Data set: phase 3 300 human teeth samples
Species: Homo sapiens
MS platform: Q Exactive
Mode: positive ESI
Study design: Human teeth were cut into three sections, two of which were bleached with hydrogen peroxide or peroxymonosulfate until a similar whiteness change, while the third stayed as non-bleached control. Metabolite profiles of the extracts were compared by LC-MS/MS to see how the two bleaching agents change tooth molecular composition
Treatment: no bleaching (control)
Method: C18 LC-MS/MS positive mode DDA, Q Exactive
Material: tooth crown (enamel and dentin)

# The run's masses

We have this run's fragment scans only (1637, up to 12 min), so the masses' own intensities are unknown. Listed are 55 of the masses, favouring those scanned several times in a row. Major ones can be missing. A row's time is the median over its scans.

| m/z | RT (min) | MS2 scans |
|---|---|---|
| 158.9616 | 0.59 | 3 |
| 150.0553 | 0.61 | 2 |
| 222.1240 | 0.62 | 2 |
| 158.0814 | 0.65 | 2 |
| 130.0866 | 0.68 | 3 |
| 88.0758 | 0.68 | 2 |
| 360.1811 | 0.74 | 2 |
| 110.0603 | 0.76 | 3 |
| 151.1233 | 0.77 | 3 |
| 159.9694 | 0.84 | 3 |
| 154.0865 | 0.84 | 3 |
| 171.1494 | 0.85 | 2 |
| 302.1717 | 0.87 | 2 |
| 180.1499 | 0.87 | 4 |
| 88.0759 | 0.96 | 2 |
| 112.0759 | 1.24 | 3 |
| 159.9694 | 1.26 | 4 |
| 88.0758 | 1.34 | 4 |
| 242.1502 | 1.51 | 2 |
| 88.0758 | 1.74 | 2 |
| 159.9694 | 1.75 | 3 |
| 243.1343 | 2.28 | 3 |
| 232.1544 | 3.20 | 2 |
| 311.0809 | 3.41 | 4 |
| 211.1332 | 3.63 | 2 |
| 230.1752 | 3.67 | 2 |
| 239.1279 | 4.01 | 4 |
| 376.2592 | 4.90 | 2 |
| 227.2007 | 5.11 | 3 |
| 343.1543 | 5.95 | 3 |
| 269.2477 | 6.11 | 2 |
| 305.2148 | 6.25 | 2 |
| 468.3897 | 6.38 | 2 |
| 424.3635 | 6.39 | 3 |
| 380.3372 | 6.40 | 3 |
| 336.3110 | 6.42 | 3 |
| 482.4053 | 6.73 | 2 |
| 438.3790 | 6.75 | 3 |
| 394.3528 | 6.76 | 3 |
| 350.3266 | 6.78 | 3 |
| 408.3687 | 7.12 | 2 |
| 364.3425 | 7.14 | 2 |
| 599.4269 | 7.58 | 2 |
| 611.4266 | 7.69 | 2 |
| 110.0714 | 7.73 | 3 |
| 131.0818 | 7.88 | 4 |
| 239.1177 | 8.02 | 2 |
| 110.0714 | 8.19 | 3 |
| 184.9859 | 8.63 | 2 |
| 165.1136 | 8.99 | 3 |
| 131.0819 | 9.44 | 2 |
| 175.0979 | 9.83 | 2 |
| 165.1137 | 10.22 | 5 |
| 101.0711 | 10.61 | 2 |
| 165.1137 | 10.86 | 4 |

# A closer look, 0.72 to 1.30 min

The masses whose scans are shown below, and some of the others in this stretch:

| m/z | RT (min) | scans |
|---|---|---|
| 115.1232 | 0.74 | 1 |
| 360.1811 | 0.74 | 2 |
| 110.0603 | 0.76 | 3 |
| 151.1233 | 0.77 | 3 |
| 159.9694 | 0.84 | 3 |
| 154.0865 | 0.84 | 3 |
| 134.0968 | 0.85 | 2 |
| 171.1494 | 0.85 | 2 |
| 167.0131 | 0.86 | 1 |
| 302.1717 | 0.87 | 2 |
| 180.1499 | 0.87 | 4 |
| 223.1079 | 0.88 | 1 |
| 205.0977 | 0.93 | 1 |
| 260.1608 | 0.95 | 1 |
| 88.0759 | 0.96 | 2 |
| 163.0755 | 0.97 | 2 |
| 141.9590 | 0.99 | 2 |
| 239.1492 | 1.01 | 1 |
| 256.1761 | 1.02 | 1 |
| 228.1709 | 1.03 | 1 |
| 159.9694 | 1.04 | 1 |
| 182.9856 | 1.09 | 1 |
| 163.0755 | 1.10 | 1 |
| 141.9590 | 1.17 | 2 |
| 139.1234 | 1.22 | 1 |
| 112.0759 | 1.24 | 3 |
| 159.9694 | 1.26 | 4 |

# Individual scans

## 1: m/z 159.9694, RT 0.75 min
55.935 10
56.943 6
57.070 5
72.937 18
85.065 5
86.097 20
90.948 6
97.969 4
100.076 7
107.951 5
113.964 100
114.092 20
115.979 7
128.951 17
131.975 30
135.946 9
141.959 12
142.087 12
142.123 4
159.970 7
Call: Likely inorganic or metal-containing ion. Confidence 0.80.

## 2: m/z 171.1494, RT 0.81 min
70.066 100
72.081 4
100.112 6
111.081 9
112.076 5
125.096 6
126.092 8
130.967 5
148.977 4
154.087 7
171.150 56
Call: C9H19N2O+; most likely C9H18N2O as [M+H]+. No structure assigned. Confidence 0.80.
Peak assignments:
- 70.066 C4H8N+ (loss of C5H11NO)
- 72.081 C4H10N+ (loss of C5H9NO)
- 100.112 C6H14N+ (loss of C3H5NO)
- 111.081 C7H11O+ (loss of C2H8N2)
- 112.076 C6H10NO+ (loss of C3H9N)
- 125.096 C8H13O+ (loss of CH6N2)
- 126.092 C7H12NO+ (loss of C2H7N)
- 171.150 C9H19N2O+ precursor

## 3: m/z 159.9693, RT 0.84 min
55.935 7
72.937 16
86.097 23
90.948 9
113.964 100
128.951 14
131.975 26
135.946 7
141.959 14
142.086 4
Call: Likely inorganic or metal-containing ion. Confidence 0.80.

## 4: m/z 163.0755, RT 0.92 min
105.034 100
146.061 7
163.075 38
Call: C10H11O2+; most likely C10H10O2 as [M+H]+. No structure assigned. Confidence 0.85.
Peak assignments:
- 105.034 C7H5O+ (loss of C3H6O)
- 163.075 C10H11O2+ precursor
Ranked candidates for C10H10O2 [M+H]+:
- Allyl benzoate, C=CCOC(=O)c1ccccc1, p=35%
- 3-methyl-2,4-benzodioxepine, CC1OC=c2ccccc2=CO1, p=16%
- Benzoylacetone, CC(=O)CC(=O)c1ccccc1, p=14%
- other, p=35%

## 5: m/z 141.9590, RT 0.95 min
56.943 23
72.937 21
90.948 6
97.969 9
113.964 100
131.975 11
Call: Likely inorganic or metal-containing ion. Confidence 0.80.

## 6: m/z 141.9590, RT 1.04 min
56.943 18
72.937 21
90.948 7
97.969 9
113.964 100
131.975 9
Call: Likely inorganic or metal-containing ion. Confidence 0.80.

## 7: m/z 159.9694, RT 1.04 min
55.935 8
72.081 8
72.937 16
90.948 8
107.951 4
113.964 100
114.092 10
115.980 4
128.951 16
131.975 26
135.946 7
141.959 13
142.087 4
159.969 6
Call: Likely inorganic or metal-containing ion. Confidence 0.80.

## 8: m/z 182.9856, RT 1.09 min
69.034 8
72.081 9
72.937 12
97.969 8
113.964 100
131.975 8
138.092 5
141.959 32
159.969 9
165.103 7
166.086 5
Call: Likely inorganic or metal-containing ion. Confidence 0.80.

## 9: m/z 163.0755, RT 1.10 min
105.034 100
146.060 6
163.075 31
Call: Composition C10H11O2+; not identified further. This scan alone may not settle the call. Confidence 0.98.
Peak assignments:
- 105.034 C7H5O+ (loss of C3H6O)
- 163.075 C10H11O2+ precursor
Ranked candidates for C10H10O2 [M+H]+:
- Benzoylacetone, CC(=O)CC(=O)c1ccccc1, p=24%
- Allyl benzoate, C=CCOC(=O)c1ccccc1, p=6%
- other, p=70%

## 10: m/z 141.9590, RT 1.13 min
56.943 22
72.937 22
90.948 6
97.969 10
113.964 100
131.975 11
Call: Likely inorganic or metal-containing ion. Confidence 0.80.

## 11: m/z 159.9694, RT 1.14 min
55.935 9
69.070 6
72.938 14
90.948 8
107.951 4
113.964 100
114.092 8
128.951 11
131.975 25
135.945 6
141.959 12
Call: Likely inorganic or metal-containing ion. Confidence 0.80.

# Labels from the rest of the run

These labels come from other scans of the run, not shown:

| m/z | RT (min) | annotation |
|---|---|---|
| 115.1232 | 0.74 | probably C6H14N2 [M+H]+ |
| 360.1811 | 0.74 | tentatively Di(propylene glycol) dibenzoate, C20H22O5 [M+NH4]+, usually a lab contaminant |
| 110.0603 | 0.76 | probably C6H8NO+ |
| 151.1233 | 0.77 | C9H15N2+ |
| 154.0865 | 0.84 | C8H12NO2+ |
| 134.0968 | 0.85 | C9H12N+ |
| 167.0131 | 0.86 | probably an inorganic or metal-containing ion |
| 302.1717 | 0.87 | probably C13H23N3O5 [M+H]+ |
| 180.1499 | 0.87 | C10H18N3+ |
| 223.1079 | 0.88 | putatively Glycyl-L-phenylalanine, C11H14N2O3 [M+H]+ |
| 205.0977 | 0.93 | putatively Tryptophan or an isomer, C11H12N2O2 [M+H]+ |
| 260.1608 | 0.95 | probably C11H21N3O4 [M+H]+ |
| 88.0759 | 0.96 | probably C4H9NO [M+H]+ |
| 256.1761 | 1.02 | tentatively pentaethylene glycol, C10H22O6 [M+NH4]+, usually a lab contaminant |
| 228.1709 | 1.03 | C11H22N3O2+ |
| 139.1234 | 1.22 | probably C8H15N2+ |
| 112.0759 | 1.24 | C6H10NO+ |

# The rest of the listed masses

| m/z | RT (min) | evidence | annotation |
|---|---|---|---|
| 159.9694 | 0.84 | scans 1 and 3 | probably an inorganic or metal-containing ion |
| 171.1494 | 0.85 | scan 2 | probably C9H18N2O [M+H]+ |
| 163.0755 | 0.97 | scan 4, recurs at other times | probably C10H10O2 [M+H]+ (perhaps background, or a peak's tail) |
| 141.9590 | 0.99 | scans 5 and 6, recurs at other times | probably an inorganic or metal-containing ion (perhaps background, or a peak's tail) |
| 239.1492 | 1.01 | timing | probably [M+H]+ of the molecule that gives 256.1761 (tentatively pentaethylene glycol), usually a lab contaminant |
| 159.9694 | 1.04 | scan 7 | probably an inorganic or metal-containing ion |
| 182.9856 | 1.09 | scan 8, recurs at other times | probably an inorganic or metal-containing ion (perhaps background, or a peak's tail) |
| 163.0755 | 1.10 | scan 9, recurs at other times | probably C10H11O2+ (perhaps background, or a peak's tail) |
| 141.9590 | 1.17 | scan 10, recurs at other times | probably an inorganic or metal-containing ion (perhaps background, or a peak's tail) |
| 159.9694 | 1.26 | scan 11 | probably an inorganic or metal-containing ion |

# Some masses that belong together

- At 1.02 min, 2 masses probably come from one molecule, tentatively pentaethylene glycol (C10H22O6), usually a lab contaminant: 256.1761 [M+NH4]+ and 239.1492 [M+H]+.